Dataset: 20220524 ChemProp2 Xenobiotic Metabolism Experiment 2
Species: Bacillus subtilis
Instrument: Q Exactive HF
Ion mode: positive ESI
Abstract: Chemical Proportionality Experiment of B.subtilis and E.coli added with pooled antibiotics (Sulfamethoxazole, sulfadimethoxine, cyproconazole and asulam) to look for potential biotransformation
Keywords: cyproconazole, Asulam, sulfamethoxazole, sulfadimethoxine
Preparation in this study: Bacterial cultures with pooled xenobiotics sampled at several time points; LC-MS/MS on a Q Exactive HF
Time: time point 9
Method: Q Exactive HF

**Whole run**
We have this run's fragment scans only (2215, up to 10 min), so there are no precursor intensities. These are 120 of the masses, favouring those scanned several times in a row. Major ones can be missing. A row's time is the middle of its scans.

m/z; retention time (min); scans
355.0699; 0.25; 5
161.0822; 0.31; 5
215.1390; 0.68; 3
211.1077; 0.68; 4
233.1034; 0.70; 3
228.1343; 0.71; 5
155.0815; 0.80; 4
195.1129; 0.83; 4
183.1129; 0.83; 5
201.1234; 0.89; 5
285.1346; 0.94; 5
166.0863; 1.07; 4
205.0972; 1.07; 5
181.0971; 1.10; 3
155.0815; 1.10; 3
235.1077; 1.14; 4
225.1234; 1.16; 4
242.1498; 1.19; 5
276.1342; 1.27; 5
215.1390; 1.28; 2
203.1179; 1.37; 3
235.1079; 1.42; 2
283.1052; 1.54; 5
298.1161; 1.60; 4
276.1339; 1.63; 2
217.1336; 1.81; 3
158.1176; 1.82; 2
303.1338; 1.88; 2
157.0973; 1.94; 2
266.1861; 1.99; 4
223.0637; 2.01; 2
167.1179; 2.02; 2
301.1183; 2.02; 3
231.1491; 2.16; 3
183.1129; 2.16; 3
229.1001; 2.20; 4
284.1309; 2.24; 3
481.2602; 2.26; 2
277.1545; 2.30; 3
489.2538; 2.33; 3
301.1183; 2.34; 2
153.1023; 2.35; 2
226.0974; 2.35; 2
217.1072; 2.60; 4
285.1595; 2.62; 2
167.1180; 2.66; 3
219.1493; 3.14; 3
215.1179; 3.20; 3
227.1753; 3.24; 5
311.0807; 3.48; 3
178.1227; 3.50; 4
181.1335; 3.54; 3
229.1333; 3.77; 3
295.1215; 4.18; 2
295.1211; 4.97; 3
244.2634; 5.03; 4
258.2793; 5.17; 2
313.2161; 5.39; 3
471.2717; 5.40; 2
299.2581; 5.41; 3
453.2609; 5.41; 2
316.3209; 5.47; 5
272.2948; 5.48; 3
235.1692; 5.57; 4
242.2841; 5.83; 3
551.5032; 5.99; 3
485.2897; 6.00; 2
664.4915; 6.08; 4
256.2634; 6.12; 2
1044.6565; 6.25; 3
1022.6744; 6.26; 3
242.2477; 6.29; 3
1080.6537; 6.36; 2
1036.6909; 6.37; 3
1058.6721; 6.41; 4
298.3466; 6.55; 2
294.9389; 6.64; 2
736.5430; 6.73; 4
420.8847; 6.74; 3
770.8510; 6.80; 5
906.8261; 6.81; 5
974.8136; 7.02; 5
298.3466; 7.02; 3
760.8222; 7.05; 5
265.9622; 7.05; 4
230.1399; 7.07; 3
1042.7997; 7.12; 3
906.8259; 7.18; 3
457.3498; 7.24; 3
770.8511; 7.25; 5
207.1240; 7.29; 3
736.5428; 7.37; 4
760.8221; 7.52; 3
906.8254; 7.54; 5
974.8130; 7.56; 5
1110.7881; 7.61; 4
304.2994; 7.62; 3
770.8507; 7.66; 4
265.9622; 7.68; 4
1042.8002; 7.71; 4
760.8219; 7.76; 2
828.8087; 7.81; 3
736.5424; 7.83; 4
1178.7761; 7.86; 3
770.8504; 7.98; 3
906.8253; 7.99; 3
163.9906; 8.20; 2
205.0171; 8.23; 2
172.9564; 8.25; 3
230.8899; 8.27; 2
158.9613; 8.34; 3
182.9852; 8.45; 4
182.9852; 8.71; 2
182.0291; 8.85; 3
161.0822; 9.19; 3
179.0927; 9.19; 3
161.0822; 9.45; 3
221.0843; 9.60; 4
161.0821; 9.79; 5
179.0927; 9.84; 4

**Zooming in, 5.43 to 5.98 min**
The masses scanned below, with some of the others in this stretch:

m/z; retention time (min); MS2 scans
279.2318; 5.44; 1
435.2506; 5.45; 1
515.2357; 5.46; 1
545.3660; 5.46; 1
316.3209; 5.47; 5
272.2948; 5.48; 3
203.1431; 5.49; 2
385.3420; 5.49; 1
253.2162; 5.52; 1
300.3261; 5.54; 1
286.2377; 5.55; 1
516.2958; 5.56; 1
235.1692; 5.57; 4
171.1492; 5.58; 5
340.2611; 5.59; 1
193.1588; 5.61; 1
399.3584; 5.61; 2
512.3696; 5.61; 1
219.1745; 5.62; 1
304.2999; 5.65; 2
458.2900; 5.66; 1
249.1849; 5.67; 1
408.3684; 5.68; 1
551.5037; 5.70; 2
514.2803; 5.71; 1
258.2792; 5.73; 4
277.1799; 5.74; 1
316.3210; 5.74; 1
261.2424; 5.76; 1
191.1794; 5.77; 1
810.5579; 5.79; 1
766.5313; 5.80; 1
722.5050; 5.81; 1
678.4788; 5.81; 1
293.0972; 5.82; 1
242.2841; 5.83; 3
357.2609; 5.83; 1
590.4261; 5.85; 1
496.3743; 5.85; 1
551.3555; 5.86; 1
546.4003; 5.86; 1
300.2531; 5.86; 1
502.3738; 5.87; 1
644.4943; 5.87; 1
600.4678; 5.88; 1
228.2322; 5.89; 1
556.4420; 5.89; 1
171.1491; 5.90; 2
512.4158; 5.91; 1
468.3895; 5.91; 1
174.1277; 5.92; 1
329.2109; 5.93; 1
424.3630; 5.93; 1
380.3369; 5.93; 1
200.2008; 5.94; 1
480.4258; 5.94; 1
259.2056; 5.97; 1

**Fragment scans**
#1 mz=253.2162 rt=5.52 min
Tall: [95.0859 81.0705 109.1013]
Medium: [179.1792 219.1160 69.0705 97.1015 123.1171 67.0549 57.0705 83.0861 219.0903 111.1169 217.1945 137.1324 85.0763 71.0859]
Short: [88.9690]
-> Tentative composition C16H29O2+. The call may need more than this one scan.
Peaks:
- 57.0705: C4H9+
- 67.0549: C5H7+
- 69.0705: C5H9+
- 71.0859: C5H11+
- 81.0705: C6H9+
- 83.0861: C6H11+
- 95.0859: C7H11+
- 97.1015: C7H13+
- 109.1013: C8H13+
- 111.1169: C8H15+
- 123.1171: C9H15+
- 137.1324: C10H17+
- 179.1792: C13H23+
- 217.1945: C16H25+

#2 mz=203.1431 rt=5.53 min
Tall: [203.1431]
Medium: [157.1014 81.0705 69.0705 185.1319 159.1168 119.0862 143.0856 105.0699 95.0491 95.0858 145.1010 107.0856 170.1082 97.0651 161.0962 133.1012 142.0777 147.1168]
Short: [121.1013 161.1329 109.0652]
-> Composition C14H19O+; not identified further.
Peaks:
- 69.0705: C5H9+
- 81.0705: C6H9+
- 95.0491: C6H7O+
- 95.0858: C7H11+
- 97.0651: C6H9O+
- 105.0699: C8H9+
- 107.0856: C8H11+
- 109.0652: C7H9O+
- 119.0862: C9H11+
- 121.1013: C9H13+
- 133.1012: C10H13+
- 142.0777: C11H10+•
- 143.0856: C11H11+
- 145.1010: C11H13+
- 147.1168: C11H15+
- 157.1014: C12H13+
- 159.1168: C12H15+
- 161.0962: C11H13O+
- 161.1329: C12H17+
- 170.1082: C13H14+•
- 185.1319: C14H17+
- 203.1431: C14H19O+ (precursor)

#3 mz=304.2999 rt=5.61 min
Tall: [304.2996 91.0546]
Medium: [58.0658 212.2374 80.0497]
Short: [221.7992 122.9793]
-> Benzododecinium, CCCCCCCCCCCC[N+](C)(C)Cc1ccccc1 or a close isomer (C21H38N, [M]+). Class: Benzene and substituted derivatives.
Peaks:
- 58.0658: C3H8N+
- 80.0497: C5H6N+
- 91.0546: C7H7+
- 212.2374: C14H30N+
- 304.2996: C21H38N+ (precursor)

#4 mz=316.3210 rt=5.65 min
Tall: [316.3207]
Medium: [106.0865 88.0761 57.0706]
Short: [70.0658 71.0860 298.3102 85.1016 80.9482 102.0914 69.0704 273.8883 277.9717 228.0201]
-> Composition C19H42NO2+; not identified further.
Peaks:
- 57.0706: C4H9+
- 69.0704: C5H9+
- 71.0860: C5H11+
- 85.1016: C6H13+
- 298.3102: C19H40NO+
- 316.3207: C19H42NO2+ (precursor)

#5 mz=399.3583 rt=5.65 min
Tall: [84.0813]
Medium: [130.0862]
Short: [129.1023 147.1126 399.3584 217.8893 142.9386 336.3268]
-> 5-amino-2-(octadecanoylamino)pentanoic acid, CCCCCCCCCCCCCCCCCC(=O)NC(CCCN)C(=O)O or a close isomer (C23H46N2O3, [M+H]+). Class: Carboxylic acids and derivatives.
Peaks:
- 84.0813: C5H10N+
- 129.1023: C6H13N2O+
- 130.0862: C6H12NO2+
- 147.1126: C6H15N2O2+
- 399.3584: C23H47N2O3+ (precursor)

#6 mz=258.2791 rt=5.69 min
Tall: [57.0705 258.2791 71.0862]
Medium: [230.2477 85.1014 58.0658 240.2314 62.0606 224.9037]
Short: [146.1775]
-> Ion C16H36NO+, likely [M+H]+ of C16H35NO; structure open.
Peaks:
- 57.0705: C4H9+
- 58.0658: C3H8N+
- 62.0606: C2H8NO+
- 71.0862: C5H11+
- 85.1014: C6H13+
- 230.2477: C14H32NO+
- 258.2791: C16H36NO+ (precursor)

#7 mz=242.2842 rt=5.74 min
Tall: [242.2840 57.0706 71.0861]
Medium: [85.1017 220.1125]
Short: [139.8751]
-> Composition C16H36N+; not identified further.
Peaks:
- 57.0706: C4H9+
- 71.0861: C5H11+
- 85.1017: C6H13+
- 242.2840: C16H36N+ (precursor)

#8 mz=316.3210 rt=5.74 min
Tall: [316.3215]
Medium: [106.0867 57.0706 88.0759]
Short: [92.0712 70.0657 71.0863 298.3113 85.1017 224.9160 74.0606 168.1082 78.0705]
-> Composition C19H42NO2+; not identified further.
Peaks:
- 57.0706: C4H9+
- 71.0863: C5H11+
- 85.1017: C6H13+
- 298.3113: C19H40NO+
- 316.3215: C19H42NO2+ (precursor)

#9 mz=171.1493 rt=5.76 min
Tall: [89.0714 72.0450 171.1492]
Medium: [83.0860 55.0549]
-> Ion C9H19N2O+, likely [M+H]+ of C9H18N2O; structure open.
Possible structures for C9H18N2O [M+H]+ (probability):
- 3-Cyclohexyl-1,1-dimethylurea, CN(C)C(=O)NC1CCCCC1 (0.28)
- other (0.72)
Peaks:
- 55.0549: C4H7+
- 72.0450: C3H6NO+
- 83.0860: C6H11+
- 89.0714: C3H9N2O+
- 171.1492: C9H19N2O+ (precursor)

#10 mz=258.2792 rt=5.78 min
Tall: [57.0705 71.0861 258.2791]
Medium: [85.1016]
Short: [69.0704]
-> Composition C16H36NO+; not identified further.
Peaks:
- 57.0705: C4H9+
- 71.0861: C5H11+
- 85.1016: C6H13+
- 258.2791: C16H36NO+ (precursor)

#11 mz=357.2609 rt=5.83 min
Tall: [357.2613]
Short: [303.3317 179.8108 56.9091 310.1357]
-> Composition C18H38NaO5+; not identified further. This ion alone may not settle the call.

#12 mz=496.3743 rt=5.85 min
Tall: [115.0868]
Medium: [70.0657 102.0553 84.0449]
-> Tentative composition C27H50N3O5+.
Peaks:
- 70.0657: C4H8N+
- 84.0449: C4H6NO+
- 102.0553: C4H8NO2+
- 115.0868: C5H11N2O+

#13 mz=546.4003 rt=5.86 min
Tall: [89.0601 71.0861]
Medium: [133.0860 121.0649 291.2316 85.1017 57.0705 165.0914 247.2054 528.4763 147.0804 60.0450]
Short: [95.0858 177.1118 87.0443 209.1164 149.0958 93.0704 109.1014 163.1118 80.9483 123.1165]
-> [M+NH4]+ of C29H52O8; best candidate, uncertain: CCCCCCCCCc1ccc(OCCOCCOCCOCCOCCOCCOCCO)cc1. Class: Phenol ethers.
Possible structures for C29H52O8 [M+NH4]+ (probability):
- CCCCCCCCCc1ccc(OCCOCCOCCOCCOCCOCCOCCO)cc1 (0.53)
- CCCCCCC(C)(C)c1ccc(OCCOCCOCCOCCOCCOCCOCCO)cc1 (0.09)
- CCC(C)CCC(CC)c1ccc(OCCOCCOCCOCCOCCOCCOCCO)cc1 (0.04)
- other (0.34)
Peaks:
- 57.0705: C4H9+
- 71.0861: C5H11+
- 85.1017: C6H13+
- 87.0443: C4H7O2+
- 93.0704: C7H9+
- 95.0858: C7H11+
- 109.1014: C8H13+
- 121.0649: C8H9O+
- 147.0804: C10H11O+
- 149.0958: C10H13O+
- 163.1118: C11H15O+
- 165.0914: C10H13O2+
- 247.2054: C17H27O+
- 291.2316: C19H31O2+

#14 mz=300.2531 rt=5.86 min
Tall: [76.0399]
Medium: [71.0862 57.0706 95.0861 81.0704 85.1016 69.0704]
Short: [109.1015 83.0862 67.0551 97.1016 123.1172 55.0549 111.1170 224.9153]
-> Ion C17H34NO3+, likely [M+H]+ of C17H33NO3; structure open. Class: Carboxylic acids and derivatives.
Peaks:
- 55.0549: C4H7+
- 57.0706: C4H9+
- 67.0551: C5H7+
- 69.0704: C5H9+
- 71.0862: C5H11+
- 76.0399: C2H6NO2+
- 81.0704: C6H9+
- 83.0862: C6H11+
- 85.1016: C6H13+
- 95.0861: C7H11+
- 97.1016: C7H13+
- 109.1015: C8H13+
- 111.1170: C8H15+
- 123.1172: C9H15+

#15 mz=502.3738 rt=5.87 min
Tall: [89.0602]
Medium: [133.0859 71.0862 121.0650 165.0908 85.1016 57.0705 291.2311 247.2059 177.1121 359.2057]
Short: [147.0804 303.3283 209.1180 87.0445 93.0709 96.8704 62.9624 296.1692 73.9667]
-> Ion C27H52NO7+, likely [M+NH4]+ of C27H48O7; structure open. Class: Benzene and substituted derivatives.
Possible structures for C27H48O7 [M+NH4]+ (probability):
- CCCCCCC(C)(C)c1ccc(OCCOCCOCCOCCOCCOCCO)cc1 (0.21)
- CCCCCCCCCc1ccc(OCCOCCOCCOCCOCCOCCO)cc1 (0.14)
- other (0.65)
Peaks:
- 57.0705: C4H9+
- 71.0862: C5H11+
- 85.1016: C6H13+
- 87.0445: C4H7O2+
- 93.0709: C7H9+
- 121.0650: C8H9O+
- 147.0804: C10H11O+
- 165.0908: C10H13O2+
- 209.1180: C12H17O3+
- 247.2059: C17H27O+

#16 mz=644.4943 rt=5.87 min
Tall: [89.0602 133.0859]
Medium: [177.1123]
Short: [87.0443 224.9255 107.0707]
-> Ion C32H70NO11+, likely [M+NH4]+ of C32H66O11; structure open.
Possible structures for C32H66O11 [M+NH4]+ (probability):
- CCCCCCCCCCCCOCCOCCOCCOCCOCCOCCOCCOCCOCCOCCO (0.37)
- CC(C)CC(C)CC(CC(C)C)OCCOCCOCCOCCOCCOCCOCCOCCOCCOCCO (0.06)
- CCCCCCCCCCC(C)OCCOCCOCCOCCOCCOCCOCCOCCOCCOCCO (in silico) (0.04)
- other (0.53)
Peaks:
- 87.0443: C4H7O2+
- 89.0602: C4H9O2+
- 133.0859: C6H13O3+
- 177.1123: C8H17O4+

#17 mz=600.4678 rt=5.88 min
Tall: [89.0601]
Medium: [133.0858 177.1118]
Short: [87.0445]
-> [M+NH4]+ of C30H62O10; probably Polidocanol, CCCCCCCCCCCCOCCOCCOCCOCCOCCOCCOCCOCCOCCO or a near isomer.
Peaks:
- 87.0445: C4H7O2+
- 89.0601: C4H9O2+
- 133.0858: C6H13O3+
- 177.1118: C8H17O4+

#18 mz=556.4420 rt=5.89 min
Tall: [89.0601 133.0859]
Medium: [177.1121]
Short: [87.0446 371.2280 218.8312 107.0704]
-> [M+NH4]+ of C28H58O9; probably Octaethylene glycol monododecyl ether, CCCCCCCCCCCCOCCOCCOCCOCCOCCOCCOCCOCCO or a near isomer. Class: Organooxygen compounds.
Peaks:
- 87.0446: C4H7O2+
- 89.0601: C4H9O2+
- 133.0859: C6H13O3+
- 177.1121: C8H17O4+
- 371.2280: C16H35O9+

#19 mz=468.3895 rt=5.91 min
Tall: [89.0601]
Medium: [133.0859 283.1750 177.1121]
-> Ion C24H54NO7+, likely [M+NH4]+ of C24H50O7; structure open. Class: Organooxygen compounds.
Possible structures for C24H50O7 [M+NH4]+ (probability):
- Hexaethylene glycol monododecyl ether, CCCCCCCCCCCCOCCOCCOCCOCCOCCOCCO (0.38)
- CCCCCCCCCCC(C)OCCOCCOCCOCCOCCOCCO (in silico) (0.05)
- other (0.57)
Peaks:
- 283.1750: C12H27O7+

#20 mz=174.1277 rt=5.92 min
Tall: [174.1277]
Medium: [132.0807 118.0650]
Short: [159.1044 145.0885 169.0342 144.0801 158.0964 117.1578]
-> Likely 2,2,4-Trimethyl-1,2-dihydroquinoline, CC1=CC(C)(C)Nc2ccccc21 (C12H15N, [M+H]+). Class: Quinolines and derivatives.
Possible structures for C12H15N [M+H]+ (probability):
- 2,2,4-Trimethyl-1,2-dihydroquinoline, CC1=CC(C)(C)Nc2ccccc21 (0.86)
- other (0.14)
Peaks:
- 118.0650: C8H8N+
- 132.0807: C9H10N+
- 144.0801: C10H10N+
- 145.0885: C10H11N+•
- 158.0964: C11H12N+
- 159.1044: C11H13N+•
- 174.1277: C12H16N+ (precursor)

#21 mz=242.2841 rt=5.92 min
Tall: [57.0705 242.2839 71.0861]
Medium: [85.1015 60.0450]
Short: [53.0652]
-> Composition C16H36N+; not identified further. Class: Organonitrogen compounds.
Peaks:
- 57.0705: C4H9+
- 71.0861: C5H11+
- 85.1015: C6H13+
- 242.2839: C16H36N+ (precursor)

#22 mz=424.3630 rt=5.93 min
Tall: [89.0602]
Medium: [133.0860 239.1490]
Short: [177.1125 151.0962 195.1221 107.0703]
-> [M+NH4]+ of C22H46O6; probably Laureth-5, CCCCCCCCCCCCOCCOCCOCCOCCOCCO or a near isomer. Class: Organooxygen compounds.
Possible structures for C22H46O6 [M+NH4]+ (probability):
- Laureth-5, CCCCCCCCCCCCOCCOCCOCCOCCOCCO (0.49)
- CCCCCCCCCCC(C)OCCOCCOCCOCCOCCO (0.17)
- CCCCCCCCCC(CC)OCCOCCOCCOCCOCCO (0.09)
- CCCCCCCC(CCCC)OCCOCCOCCOCCOCCO (0.04)
- other (0.21)
Peaks:
- 239.1490: C10H23O6+

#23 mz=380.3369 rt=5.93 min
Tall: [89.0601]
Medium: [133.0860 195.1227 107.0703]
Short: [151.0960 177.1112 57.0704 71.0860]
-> Tentatively 3,6,9,12-Tetraoxatetracosan-1-ol, CCCCCCCCCCCCOCCOCCOCCOCCO or a related isomer (C20H42O5, [M+NH4]+). Class: Organooxygen compounds.
Peaks:
- 107.0703: C4H11O3+
- 151.0960: C6H15O4+
- 195.1227: C8H19O5+

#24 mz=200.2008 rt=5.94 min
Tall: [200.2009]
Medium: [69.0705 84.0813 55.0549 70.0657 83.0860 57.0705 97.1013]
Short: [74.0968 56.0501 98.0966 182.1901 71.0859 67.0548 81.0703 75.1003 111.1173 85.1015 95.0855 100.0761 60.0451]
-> Ion C12H26NO+, likely [M+H]+ of C12H25NO; structure open.
Peaks:
- 55.0549: C4H7+
- 56.0501: C3H6N+
- 57.0705: C4H9+
- 60.0451: C2H6NO+
- 67.0548: C5H7+
- 69.0705: C5H9+
- 70.0657: C4H8N+
- 71.0859: C5H11+
- 74.0968: C4H12N+
- 81.0703: C6H9+
- 83.0860: C6H11+
- 84.0813: C5H10N+
- 85.1015: C6H13+
- 95.0855: C7H11+
- 97.1013: C7H13+
- 98.0966: C6H12N+
- 100.0761: C5H10NO+
- 111.1173: C8H15+
- 182.1901: C12H24N+
- 200.2009: C12H26NO+ (precursor)

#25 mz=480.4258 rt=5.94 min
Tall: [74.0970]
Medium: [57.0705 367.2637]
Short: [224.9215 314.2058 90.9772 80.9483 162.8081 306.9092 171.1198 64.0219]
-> Tentative composition C26H58NO6+. Class: Organooxygen compounds. This scan alone may not settle the call.
Peaks:
- 57.0705: C4H9+

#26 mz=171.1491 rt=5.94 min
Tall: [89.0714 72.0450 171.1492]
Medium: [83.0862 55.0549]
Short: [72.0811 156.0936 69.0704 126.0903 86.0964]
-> Ion C9H19N2O+, likely [M+H]+ of C9H18N2O; structure open.
Possible structures for C9H18N2O [M+H]+ (probability):
- 3-Cyclohexyl-1,1-dimethylurea, CN(C)C(=O)NC1CCCCC1 (0.28)
- other (0.72)
Peaks:
- 55.0549: C4H7+
- 69.0704: C5H9+
- 72.0450: C3H6NO+
- 72.0811: C4H10N+
- 83.0862: C6H11+
- 89.0714: C3H9N2O+
- 171.1492: C9H19N2O+ (precursor)

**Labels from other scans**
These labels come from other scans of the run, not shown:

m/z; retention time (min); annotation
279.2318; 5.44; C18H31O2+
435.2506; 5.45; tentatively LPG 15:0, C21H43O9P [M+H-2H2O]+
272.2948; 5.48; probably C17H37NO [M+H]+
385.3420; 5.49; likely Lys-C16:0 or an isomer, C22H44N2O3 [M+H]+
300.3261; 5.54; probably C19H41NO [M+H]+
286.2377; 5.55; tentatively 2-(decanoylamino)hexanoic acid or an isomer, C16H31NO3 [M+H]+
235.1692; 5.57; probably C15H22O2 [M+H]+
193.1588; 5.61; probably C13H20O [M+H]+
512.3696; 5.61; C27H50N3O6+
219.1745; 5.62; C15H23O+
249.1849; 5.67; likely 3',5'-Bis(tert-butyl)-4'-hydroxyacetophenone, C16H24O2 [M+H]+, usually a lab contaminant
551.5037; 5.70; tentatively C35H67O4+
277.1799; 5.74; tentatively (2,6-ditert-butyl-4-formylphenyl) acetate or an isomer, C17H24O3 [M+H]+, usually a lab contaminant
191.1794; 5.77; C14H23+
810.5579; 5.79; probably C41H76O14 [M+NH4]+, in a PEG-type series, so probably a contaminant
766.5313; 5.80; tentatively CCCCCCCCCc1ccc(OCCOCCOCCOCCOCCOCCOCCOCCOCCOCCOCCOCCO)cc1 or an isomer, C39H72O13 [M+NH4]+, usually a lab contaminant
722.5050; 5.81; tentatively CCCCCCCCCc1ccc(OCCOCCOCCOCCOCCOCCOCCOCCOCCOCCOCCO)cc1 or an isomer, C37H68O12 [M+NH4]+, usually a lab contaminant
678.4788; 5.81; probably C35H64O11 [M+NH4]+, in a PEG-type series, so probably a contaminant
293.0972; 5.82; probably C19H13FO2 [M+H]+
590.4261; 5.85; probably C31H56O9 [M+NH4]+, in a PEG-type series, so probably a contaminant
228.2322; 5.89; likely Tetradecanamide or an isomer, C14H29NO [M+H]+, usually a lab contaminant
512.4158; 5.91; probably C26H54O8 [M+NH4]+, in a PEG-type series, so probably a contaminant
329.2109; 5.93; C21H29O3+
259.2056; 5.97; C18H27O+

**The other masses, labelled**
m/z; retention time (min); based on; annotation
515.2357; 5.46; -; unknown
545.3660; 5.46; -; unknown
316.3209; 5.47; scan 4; C19H42NO2+
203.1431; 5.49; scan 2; C14H19O+
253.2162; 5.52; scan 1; tentatively C16H29O2+
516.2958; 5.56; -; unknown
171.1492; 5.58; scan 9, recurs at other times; probably C9H18N2O [M+H]+ (perhaps background, or a peak's tail)
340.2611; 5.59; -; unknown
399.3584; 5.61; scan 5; 5-amino-2-(octadecanoylamino)pentanoic acid or an isomer, C23H46N2O3 [M+H]+
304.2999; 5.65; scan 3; Benzododecinium or an isomer, C21H38N [M]+, usually a lab contaminant
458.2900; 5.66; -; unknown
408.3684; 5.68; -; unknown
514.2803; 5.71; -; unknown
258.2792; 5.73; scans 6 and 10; probably C16H35NO [M+H]+
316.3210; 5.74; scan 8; C19H42NO2+
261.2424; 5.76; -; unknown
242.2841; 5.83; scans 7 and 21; C16H36N+
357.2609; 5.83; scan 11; probably C18H38NaO5+
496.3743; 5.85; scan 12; tentatively C27H50N3O5+
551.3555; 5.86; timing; probably [M+Na]+ of the molecule that gives 546.4003 (tentatively CCCCCCCCCc1ccc(OCCOCCOCCOCCOCCOCCOCCO)cc1), usually a lab contaminant
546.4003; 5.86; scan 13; tentatively CCCCCCCCCc1ccc(OCCOCCOCCOCCOCCOCCOCCO)cc1, C29H52O8 [M+NH4]+, usually a lab contaminant
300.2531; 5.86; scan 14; probably C17H33NO3 [M+H]+
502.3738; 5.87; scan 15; probably C27H48O7 [M+NH4]+, in a PEG-type series, so probably a contaminant
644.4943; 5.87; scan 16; probably C32H66O11 [M+NH4]+, in a PEG-type series, so probably a contaminant
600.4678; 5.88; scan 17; likely Polidocanol or an isomer, C30H62O10 [M+NH4]+, usually a lab contaminant
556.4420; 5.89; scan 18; likely Octaethylene glycol monododecyl ether or an isomer, C28H58O9 [M+NH4]+, usually a lab contaminant
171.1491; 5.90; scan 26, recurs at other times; probably C9H18N2O [M+H]+ (perhaps background, or a peak's tail)
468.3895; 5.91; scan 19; probably C24H50O7 [M+NH4]+, in a PEG-type series, so probably a contaminant
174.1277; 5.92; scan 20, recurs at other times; likely 2,2,4-Trimethyl-1,2-dihydroquinoline, C12H15N [M+H]+, usually a lab contaminant (perhaps background, or a peak's tail)
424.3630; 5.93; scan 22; likely Laureth-5 or an isomer, C22H46O6 [M+NH4]+, usually a lab contaminant
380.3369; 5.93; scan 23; tentatively 3,6,9,12-Tetraoxatetracosan-1-ol or an isomer, C20H42O5 [M+NH4]+, usually a lab contaminant
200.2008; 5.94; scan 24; probably C12H25NO [M+H]+
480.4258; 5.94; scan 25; tentatively C26H58NO6+

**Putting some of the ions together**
- At 5.86 min, 2 masses probably come from one molecule, tentatively CCCCCCCCCc1ccc(OCCOCCOCCOCCOCCOCCOCCO)cc1 (C29H52O8), usually a lab contaminant: 546.4003 [M+NH4]+ and 551.3555 [M+Na]+.